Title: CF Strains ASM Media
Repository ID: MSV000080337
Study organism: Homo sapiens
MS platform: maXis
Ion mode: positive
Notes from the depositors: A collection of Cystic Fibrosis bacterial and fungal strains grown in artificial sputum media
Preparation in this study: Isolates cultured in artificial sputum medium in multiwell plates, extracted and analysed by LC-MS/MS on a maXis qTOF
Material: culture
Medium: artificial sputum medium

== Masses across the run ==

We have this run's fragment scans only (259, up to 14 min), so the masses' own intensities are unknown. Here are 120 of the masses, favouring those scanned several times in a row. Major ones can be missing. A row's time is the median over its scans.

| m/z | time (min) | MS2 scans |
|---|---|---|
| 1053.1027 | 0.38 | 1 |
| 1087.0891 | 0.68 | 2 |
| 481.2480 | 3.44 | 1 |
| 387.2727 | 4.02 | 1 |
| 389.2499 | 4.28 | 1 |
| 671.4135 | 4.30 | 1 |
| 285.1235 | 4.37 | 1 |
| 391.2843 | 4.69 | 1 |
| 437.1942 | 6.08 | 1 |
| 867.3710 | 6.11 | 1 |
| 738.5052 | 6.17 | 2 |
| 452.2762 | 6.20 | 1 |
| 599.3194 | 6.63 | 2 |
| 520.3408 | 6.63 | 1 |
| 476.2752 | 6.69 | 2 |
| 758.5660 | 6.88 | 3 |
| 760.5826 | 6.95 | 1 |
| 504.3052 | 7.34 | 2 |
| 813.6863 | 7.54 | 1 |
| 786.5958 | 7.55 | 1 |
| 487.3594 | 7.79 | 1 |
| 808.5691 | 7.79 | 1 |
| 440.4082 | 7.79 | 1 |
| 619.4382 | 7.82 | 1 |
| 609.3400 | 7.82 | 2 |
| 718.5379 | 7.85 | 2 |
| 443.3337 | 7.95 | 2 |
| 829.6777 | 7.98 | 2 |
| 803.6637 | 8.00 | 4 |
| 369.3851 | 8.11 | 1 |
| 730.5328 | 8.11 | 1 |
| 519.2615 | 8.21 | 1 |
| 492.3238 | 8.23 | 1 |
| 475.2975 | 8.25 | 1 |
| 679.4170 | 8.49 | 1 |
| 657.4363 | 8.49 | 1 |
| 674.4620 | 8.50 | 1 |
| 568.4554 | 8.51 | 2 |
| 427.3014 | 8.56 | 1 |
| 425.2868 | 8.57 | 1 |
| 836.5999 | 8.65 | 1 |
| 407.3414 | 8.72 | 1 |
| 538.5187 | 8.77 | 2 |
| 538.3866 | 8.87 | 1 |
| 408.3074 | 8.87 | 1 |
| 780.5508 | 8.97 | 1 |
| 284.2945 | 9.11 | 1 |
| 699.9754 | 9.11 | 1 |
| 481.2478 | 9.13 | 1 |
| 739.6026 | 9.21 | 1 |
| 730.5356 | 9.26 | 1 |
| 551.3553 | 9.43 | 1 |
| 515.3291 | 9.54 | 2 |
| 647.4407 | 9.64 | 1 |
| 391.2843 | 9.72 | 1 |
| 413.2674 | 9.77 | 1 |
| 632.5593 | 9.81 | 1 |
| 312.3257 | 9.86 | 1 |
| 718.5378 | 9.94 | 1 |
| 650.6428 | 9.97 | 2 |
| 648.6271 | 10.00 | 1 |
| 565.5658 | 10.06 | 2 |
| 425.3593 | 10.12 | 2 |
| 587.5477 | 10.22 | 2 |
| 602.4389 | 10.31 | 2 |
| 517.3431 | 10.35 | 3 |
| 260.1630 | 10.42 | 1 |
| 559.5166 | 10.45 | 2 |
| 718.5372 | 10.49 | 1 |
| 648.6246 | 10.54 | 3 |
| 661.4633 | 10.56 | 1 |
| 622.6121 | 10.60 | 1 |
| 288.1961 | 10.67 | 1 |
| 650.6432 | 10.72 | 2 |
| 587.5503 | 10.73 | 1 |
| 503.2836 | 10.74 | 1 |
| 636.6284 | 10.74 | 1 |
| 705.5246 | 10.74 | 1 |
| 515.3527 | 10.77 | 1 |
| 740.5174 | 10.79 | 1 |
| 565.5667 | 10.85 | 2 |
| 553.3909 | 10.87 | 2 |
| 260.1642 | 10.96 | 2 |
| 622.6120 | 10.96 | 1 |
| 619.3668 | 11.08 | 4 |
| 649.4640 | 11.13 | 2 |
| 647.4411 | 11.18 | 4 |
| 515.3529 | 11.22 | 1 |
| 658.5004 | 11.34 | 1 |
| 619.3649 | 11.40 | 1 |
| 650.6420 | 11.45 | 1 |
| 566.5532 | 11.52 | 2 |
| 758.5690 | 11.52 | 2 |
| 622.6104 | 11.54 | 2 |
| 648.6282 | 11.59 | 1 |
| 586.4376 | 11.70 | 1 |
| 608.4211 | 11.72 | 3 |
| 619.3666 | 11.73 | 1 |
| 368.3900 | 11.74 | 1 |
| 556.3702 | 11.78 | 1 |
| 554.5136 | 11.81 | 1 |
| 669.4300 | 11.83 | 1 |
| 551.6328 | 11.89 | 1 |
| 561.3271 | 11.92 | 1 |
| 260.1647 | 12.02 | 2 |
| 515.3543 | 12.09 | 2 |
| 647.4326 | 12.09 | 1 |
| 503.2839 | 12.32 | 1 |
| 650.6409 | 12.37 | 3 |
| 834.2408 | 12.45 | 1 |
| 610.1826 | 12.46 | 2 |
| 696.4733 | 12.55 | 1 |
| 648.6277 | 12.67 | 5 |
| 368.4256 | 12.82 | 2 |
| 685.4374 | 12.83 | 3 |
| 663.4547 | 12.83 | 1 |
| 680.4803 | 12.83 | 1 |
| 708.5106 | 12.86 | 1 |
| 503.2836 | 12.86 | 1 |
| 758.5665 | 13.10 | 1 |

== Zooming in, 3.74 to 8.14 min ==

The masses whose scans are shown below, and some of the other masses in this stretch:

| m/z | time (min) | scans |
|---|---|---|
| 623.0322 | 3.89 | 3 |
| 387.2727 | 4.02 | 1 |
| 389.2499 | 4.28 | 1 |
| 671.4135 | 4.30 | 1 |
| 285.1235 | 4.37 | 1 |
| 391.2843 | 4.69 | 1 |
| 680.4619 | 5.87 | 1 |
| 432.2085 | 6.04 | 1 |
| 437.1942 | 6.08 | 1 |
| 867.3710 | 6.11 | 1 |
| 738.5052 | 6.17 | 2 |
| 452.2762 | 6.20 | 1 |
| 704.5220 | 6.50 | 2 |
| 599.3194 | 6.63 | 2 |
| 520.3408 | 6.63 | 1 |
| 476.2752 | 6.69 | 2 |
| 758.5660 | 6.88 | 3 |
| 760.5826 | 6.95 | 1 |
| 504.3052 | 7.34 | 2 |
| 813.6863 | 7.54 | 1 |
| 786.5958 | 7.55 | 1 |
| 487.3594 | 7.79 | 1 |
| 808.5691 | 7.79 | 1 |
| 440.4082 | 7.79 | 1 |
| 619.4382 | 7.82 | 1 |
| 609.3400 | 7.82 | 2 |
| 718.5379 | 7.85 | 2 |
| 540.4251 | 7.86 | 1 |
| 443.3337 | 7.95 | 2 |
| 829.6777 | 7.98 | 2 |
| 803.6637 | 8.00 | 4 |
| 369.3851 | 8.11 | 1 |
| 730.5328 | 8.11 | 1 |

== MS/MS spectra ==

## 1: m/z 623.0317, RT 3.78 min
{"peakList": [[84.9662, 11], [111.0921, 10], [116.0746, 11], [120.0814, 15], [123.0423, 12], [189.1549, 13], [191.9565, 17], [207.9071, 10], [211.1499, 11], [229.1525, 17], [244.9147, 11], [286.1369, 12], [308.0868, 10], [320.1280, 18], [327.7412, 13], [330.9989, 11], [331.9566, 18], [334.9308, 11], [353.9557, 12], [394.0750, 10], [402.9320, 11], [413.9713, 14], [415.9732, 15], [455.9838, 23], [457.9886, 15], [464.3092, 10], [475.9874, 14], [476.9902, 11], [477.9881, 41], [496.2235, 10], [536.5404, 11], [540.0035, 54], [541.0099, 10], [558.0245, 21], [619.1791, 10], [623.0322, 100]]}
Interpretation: Fragments with one fitting formula: 120.0814 C8H10N+, 111.0921 C6H11N2+.

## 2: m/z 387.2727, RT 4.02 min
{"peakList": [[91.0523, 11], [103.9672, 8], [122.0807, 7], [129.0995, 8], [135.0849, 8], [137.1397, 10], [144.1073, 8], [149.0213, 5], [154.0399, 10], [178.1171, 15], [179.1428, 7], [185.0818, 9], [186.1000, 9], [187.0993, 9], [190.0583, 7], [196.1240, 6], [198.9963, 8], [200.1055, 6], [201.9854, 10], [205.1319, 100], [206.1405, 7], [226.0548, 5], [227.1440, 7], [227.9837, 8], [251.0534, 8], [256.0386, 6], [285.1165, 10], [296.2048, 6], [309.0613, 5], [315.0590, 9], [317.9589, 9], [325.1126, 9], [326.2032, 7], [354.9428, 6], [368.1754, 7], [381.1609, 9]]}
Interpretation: Composition C20H36N4NaO2+; not identified further. A better scan would help confirm this. (p = 0.96).
Peaks:
- 190.0583 = C7H9N3NaO2+
- 186.1000 = C9H13N3Na+
- 179.1428 = C12H19O+

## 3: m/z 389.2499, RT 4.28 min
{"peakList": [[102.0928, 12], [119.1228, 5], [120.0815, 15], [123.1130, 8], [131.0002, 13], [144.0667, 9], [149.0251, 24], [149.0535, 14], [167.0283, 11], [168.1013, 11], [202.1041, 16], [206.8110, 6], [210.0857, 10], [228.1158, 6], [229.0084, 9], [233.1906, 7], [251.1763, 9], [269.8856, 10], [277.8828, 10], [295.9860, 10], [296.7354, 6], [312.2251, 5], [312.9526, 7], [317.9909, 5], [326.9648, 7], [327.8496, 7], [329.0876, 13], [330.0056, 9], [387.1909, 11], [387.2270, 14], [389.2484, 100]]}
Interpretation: Fragments with one fitting formula: 120.0815 C8H10N+, 102.0928 C5H12NO+.

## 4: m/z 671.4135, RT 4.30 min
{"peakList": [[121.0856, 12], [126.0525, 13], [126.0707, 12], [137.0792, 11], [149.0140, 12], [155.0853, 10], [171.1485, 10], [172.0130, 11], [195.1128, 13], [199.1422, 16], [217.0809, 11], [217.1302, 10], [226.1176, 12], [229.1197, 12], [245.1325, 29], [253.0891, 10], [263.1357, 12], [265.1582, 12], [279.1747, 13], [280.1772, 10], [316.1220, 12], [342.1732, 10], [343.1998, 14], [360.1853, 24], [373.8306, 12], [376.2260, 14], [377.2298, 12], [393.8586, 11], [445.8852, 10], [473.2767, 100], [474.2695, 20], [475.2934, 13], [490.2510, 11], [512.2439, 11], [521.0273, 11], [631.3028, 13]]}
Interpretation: Tentative composition C35H55N6O7+. (p = 0.63).
Peaks:
- 490.2510 = C25H36N3O7+
- 474.2695 = C24H36N5O5+
- 473.2767 = C25H37N4O5+
- 360.1853 = C14H26N5O6+
- 342.1732 = C21H20N5+
- 316.1220 = C18H14N5O+
- 279.1747 = C20H23O+
- 265.1582 = C19H21O+
- 263.1357 = C9H19N4O5+
- 245.1325 = C19H17+
- 226.1176 = C10H16N3O3+
- 217.1302 = C8H17N4O3+
- 217.0809 = C8H13N2O5+
- 195.1128 = C10H15N2O2+
- 171.1485 = C9H19N2O+
- 155.0853 = C12H11+
- 121.0856 = C5H13O3+
Chance of each structure for C35H54N6O7 [M+H]+:
- CC(C)CC(NC(=O)C(Cc1ccccc1)NC(=O)C1CCCN1C(=O)C1CCCN1C(=O)C(NC(=O)C(N)C(C)C)C(C)C)C(=O)O (14%)
- other (86%)

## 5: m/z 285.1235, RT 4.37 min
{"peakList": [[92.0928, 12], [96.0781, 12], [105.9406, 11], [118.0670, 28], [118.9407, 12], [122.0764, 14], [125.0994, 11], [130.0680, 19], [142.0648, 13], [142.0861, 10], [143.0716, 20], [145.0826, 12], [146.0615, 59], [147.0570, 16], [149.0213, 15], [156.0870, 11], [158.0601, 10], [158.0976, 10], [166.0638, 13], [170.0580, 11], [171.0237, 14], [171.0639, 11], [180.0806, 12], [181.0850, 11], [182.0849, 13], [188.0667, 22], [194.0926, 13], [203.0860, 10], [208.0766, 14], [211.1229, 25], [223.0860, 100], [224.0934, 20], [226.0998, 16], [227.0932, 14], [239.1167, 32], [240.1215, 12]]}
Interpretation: Likely formula C16H16N2O3 ([M+H]+, ion C16H17N2O3+). (p = 0.81).
Peaks:
- 239.1167 = C15H15N2O+ loss of CH2O2
- 223.0860 = C14H11N2O+ loss of C2H6O2
- 211.1229 = C14H15N2+ loss of C2H2O3
- 208.0766 = C14H10NO+ loss of C2H7NO2
- 181.0850 = C10H13O3+
- 180.0806 = C13H10N+
- 166.0638 = C12H8N+
- 158.0976 = C11H12N+
- 158.0601 = C10H8NO+
- 143.0716 = C7H11O3+
- 142.0861 = C7H12NO2+
- 142.0648 = C10H8N+

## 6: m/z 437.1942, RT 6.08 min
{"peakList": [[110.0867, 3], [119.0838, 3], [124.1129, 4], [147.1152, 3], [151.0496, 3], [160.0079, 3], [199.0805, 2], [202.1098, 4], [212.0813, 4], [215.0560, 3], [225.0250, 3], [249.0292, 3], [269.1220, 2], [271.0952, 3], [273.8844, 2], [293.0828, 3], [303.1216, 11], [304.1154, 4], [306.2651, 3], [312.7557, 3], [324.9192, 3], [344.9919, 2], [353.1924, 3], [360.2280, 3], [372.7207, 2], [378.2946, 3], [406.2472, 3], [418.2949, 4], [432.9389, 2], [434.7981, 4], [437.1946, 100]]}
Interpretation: Tentative composition C24H30NaO6+. A better scan would help confirm this.

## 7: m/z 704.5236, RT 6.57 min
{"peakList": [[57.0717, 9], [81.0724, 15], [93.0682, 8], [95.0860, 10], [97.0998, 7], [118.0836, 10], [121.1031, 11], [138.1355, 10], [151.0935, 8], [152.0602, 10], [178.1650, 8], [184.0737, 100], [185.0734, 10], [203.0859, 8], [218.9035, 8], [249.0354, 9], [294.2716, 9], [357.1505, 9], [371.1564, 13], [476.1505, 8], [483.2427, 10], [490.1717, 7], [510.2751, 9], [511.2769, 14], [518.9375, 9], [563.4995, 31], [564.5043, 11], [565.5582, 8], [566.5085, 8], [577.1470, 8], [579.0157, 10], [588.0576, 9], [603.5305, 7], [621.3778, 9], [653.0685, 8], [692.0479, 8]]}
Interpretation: Tentative composition C38H75NO8P+. (p = 0.84). Likely class: Glycerophospholipids.
Peaks:
- 565.5582 = C37H73O3+
- 563.4995 = C36H67O4+
- 203.0859 = C16H11+
- 184.0737 = C5H15NO4P+
- 97.0998 = C7H13+
- 95.0860 = C7H11+

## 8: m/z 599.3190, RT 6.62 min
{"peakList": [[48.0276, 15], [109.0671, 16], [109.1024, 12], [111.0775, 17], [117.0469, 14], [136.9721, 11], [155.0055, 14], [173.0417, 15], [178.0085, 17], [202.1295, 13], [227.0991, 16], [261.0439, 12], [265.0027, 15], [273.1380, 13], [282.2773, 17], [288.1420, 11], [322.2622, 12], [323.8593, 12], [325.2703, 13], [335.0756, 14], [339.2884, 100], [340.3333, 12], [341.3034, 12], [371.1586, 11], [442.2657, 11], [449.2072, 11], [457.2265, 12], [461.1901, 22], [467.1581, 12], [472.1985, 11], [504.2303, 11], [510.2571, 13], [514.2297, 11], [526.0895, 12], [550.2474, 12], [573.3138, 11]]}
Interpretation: Tentative composition C27H52O12P+. A better scan would help confirm this.

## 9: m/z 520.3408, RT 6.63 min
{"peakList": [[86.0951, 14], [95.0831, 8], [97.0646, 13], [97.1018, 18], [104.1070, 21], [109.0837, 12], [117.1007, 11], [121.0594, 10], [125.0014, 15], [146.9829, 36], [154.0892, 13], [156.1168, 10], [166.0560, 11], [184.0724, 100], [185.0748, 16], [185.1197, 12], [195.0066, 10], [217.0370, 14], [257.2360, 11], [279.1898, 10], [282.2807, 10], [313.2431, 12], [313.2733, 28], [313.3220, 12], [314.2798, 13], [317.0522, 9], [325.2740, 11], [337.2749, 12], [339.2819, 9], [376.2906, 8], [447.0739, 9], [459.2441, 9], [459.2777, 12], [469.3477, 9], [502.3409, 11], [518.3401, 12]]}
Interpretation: Likely formula C26H50NO7P ([M+H]+, ion C26H51NO7P+). (p = 0.81).
Peaks:
- 337.2749 = C21H37O3+
- 325.2740 = C20H37O3+
- 313.2733 = C19H37O3+
- 282.2807 = C18H36NO+
- 184.0724 = C5H15NO4P+
- 146.9829 = C4H4O4P+
- 104.1070 = C5H14NO+
- 97.1018 = C7H13+
- 97.0646 = C6H9O+
- 86.0951 = C5H12N+

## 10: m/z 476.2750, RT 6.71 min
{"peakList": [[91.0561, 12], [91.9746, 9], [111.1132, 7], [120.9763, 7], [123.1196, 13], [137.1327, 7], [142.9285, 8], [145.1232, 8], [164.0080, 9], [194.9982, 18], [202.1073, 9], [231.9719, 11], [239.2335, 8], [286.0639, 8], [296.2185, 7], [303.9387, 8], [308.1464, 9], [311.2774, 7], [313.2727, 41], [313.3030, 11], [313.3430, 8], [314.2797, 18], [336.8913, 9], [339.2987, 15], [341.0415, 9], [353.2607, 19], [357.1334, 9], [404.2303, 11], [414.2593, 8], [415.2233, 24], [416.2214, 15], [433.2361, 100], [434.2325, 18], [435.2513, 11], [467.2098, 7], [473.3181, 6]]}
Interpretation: Probably LPE 16:0, C21H44NO7P, as [M+Na]+. (p = 0.82).
Peaks:
- 433.2361 = C19H39NaO7P+ loss of C2H5N
- 415.2233 = C19H37NaO6P+ loss of C2H7NO
- 313.2727 = C19H37O3+
- 296.2185 = C15H31NNaO3+
- 202.1073 = C9H16NO4+
- 164.0080 = C2H8NNaO4P+
- 145.1232 = C8H17O2+
- 137.1327 = C10H17+

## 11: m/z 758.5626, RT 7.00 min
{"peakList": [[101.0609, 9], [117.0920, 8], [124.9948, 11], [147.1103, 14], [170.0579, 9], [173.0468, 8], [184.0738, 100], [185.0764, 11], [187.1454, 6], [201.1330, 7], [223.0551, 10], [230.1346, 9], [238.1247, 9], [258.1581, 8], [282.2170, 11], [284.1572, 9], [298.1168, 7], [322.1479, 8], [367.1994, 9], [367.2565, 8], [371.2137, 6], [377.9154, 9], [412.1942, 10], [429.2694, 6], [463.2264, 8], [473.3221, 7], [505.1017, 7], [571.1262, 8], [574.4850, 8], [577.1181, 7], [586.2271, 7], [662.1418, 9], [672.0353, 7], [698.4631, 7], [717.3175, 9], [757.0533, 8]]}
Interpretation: Probably PC 34:2, C42H80NO8P, as [M+H]+. A better scan would help confirm this. (p = 0.79).
Peaks:
- 574.4850 = C36H64NO4+
- 473.3221 = C22H50O8P+
- 282.2170 = C13H33NO3P+
- 238.1247 = C16H16NO+
- 184.0738 = C5H15NO4P+
- 170.0579 = C4H13NO4P+
- 117.0920 = C6H13O2+
- 101.0609 = C5H9O2+

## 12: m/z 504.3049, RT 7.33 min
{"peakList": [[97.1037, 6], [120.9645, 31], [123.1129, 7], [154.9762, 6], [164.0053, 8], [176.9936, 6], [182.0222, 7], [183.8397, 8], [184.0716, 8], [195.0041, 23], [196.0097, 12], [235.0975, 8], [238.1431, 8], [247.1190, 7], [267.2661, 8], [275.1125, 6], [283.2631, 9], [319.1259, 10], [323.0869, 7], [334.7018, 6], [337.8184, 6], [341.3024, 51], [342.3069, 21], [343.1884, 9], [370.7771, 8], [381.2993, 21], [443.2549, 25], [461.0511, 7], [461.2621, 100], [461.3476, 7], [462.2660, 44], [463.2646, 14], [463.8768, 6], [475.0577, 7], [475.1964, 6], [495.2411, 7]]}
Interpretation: A weak lead: LPE 18:0, C23H48NO7P, [M+Na]+. (p = 0.60).
Peaks:
- 461.2621 = C21H43NaO7P+ loss of C2H5N
- 443.2549 = C21H41NaO6P+ loss of C2H7NO
- 381.2993 = C21H42NaO4+
- 343.1884 = C14H32O7P+
- 341.3024 = C21H41O3+
- 319.1259 = C12H25NaO6P+
- 283.2631 = C18H35O2+
- 267.2661 = C18H35O+
- 235.0975 = C13H15O4+

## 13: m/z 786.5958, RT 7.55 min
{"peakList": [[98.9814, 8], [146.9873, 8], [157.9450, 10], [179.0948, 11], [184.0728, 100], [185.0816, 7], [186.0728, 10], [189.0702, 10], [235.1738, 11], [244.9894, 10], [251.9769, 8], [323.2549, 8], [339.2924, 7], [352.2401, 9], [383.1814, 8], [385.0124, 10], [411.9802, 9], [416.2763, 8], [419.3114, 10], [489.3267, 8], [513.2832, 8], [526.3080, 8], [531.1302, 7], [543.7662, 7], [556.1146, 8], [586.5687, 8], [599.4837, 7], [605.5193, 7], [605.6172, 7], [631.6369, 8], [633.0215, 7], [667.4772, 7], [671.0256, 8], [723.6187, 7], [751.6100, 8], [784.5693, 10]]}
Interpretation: Tentative composition C44H85NO8P+. (p = 0.58).
Peaks:
- 631.6369 = C43H83O2+
- 189.0702 = C15H9+
- 185.0816 = C9H13O4+
- 184.0728 = C5H15NO4P+

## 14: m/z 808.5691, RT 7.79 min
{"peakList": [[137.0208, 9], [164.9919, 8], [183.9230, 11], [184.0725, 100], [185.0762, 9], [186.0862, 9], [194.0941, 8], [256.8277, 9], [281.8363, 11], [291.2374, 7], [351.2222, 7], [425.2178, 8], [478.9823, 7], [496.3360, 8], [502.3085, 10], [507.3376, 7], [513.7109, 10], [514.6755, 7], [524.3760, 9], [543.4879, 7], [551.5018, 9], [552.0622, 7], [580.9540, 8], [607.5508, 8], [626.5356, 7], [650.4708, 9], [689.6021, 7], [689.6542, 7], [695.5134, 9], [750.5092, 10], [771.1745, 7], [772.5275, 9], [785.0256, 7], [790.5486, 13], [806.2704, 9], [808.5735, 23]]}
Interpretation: Likely formula C42H82NO11P ([M+H]+, ion C42H83NO11P+). (p = 0.79).
Peaks:
- 808.5735 = C42H83NO11P+ (precursor)
- 650.4708 = C34H69NO8P+
- 626.5356 = C37H72NO6+
- 551.5018 = C35H67O4+
- 543.4879 = C33H68O3P+
- 496.3360 = C24H51NO7P+
- 425.2178 = C22H33O8+
- 194.0941 = C7H17NO3P+
- 184.0725 = C5H15NO4P+
Chance of each structure:
- CCCCCCCCCCCCCCCC(=O)OCC(COP(=O)([O-])OCC[N+](C)(C)C)OC(=O)CCCCCCCC1OOC(CCCCCCCC)O1 as [M+H]+ (44%)
- CCCCCCCCCCCCCCCC(=O)OCC(COP(=O)(O)OCC[N+](C)(C)C)OC(=O)CCCCCCCC1OOOC1CCCCCCCC as [M]+ (6%)
- other (50%)

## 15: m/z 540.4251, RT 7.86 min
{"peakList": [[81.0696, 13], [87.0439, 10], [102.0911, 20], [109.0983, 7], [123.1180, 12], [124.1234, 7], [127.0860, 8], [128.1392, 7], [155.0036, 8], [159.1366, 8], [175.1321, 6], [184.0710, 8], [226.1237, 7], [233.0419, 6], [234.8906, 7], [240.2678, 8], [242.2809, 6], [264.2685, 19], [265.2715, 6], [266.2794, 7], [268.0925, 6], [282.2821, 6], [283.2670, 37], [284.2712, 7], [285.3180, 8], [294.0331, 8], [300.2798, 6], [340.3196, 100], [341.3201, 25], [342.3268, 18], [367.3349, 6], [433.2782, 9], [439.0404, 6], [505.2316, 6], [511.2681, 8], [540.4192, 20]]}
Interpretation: Tentative composition C31H58NO6+. (p = 0.69).
Peaks:
- 340.3196 = C21H42NO2+
- 264.2685 = C18H34N+
- 240.2678 = C16H34N+
- 226.1237 = C15H16NO+
- 175.1321 = C9H19O3+
- 123.1180 = C9H15+
- 102.0911 = C5H12NO+
- 87.0439 = C4H7O2+
- 81.0696 = C6H9+

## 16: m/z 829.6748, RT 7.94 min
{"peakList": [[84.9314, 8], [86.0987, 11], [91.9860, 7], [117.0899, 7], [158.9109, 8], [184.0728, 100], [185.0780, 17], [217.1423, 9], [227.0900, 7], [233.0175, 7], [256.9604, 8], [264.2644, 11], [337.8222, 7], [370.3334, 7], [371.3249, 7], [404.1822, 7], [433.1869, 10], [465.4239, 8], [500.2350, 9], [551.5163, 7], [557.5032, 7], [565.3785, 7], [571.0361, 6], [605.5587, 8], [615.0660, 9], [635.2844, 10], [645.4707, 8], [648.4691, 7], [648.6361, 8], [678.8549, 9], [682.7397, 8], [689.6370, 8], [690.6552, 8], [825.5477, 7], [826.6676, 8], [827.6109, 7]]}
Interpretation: Tentative composition C47H94N2O7P+. A better scan would help confirm this. (p = 0.73).
Peaks:
- 690.6552 = C41H89NO4P+
- 557.5032 = C34H70O3P+
- 551.5163 = C34H67N2O3+
- 404.1822 = C18H31NO7P+
- 371.3249 = C21H43N2O3+
- 370.3334 = C22H44NO3+
- 217.1423 = C11H21O4+
- 184.0728 = C5H15NO4P+
- 117.0899 = C6H13O2+

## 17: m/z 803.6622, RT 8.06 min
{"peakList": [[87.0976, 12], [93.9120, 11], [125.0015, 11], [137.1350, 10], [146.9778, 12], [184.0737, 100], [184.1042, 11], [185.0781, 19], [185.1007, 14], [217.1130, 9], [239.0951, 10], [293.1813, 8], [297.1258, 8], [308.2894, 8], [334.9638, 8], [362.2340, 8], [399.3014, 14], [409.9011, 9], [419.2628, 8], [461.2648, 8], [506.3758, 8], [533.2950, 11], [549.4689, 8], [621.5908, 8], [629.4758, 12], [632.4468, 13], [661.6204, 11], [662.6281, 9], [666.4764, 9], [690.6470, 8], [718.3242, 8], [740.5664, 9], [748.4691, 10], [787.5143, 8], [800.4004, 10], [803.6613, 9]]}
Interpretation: A weak lead: SM 40:1;O3, C45H91N2O7P, [M+H]+. A better scan would help confirm this. (p = 0.69).
Peaks:
- 803.6613 = C45H92N2O7P+ (precursor)
- 690.6470 = C41H89NO4P+
- 621.5908 = C39H77N2O3+
- 362.2340 = C21H32NO4+
- 184.0737 = C5H15NO4P+

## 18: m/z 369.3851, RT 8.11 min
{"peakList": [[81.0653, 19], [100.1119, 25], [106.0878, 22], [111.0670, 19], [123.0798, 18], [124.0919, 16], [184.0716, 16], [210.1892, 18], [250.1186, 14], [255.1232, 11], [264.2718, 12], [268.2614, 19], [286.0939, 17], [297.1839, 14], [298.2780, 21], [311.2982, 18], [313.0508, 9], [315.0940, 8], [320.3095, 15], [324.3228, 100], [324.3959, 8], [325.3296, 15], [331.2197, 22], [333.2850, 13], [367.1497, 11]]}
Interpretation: Tentative composition C23H49N2O+. Some main peaks are unassigned, so the spectrum may be mixed.

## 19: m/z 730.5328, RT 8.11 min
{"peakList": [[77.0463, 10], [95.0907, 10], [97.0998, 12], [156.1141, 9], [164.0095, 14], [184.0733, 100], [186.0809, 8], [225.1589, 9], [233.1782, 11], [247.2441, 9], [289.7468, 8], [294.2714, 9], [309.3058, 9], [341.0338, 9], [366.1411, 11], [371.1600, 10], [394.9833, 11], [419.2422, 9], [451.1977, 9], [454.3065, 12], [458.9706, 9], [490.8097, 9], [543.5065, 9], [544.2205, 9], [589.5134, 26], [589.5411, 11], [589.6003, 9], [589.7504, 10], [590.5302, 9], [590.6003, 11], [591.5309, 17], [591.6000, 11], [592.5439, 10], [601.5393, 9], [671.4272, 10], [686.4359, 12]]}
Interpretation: Tentative composition C40H77NO8P+. A better scan would help confirm this. (p = 0.64).
Peaks:
- 590.5302 = C34H73NO4P+
- 454.3065 = C25H45NO4P+
- 371.1600 = C18H28O6P+
- 247.2441 = C18H31+
- 184.0733 = C5H15NO4P+
- 164.0095 = C4H7NO4P+

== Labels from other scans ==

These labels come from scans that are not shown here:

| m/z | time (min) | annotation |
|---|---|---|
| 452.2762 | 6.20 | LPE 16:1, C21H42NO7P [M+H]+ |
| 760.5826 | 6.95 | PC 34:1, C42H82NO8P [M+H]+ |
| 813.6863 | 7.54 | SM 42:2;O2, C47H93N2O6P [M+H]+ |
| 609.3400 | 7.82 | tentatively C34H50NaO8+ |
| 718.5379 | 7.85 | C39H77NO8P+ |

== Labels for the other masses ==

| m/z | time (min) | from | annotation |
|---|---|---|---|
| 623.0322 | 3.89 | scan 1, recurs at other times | unknown (perhaps background, or a peak's tail) |
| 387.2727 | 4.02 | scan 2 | probably C20H36N4NaO2+ |
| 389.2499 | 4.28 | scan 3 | unknown |
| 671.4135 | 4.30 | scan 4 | tentatively C35H55N6O7+ |
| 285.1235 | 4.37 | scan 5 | probably C16H16N2O3 [M+H]+ |
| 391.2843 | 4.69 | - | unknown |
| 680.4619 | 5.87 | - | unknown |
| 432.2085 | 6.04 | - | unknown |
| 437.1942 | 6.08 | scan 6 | tentatively C24H30NaO6+ |
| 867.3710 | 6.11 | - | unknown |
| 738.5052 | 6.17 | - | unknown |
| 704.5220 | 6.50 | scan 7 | tentatively C38H75NO8P+ |
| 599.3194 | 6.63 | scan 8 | tentatively C27H52O12P+ |
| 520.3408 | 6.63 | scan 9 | probably C26H50NO7P [M+H]+ |
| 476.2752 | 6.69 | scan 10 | likely LPE 16:0, C21H44NO7P [M+Na]+ |
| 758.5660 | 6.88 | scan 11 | likely PC 34:2, C42H80NO8P [M+H]+ |
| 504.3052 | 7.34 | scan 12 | tentatively LPE 18:0, C23H48NO7P [M+Na]+ |
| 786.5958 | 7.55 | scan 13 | tentatively C44H85NO8P+ |
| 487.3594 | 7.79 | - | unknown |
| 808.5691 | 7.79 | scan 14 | probably C42H82NO11P [M+H]+ |
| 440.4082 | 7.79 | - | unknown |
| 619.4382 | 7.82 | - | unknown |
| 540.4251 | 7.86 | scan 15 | tentatively C31H58NO6+ |
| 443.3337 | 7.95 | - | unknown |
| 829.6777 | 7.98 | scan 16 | tentatively C47H94N2O7P+ |
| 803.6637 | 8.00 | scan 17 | tentatively SM 40:1;O3, C45H91N2O7P [M+H]+ |
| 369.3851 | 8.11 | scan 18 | tentatively C23H49N2O+ (the spectrum may be mixed) |
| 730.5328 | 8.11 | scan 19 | tentatively C40H77NO8P+ |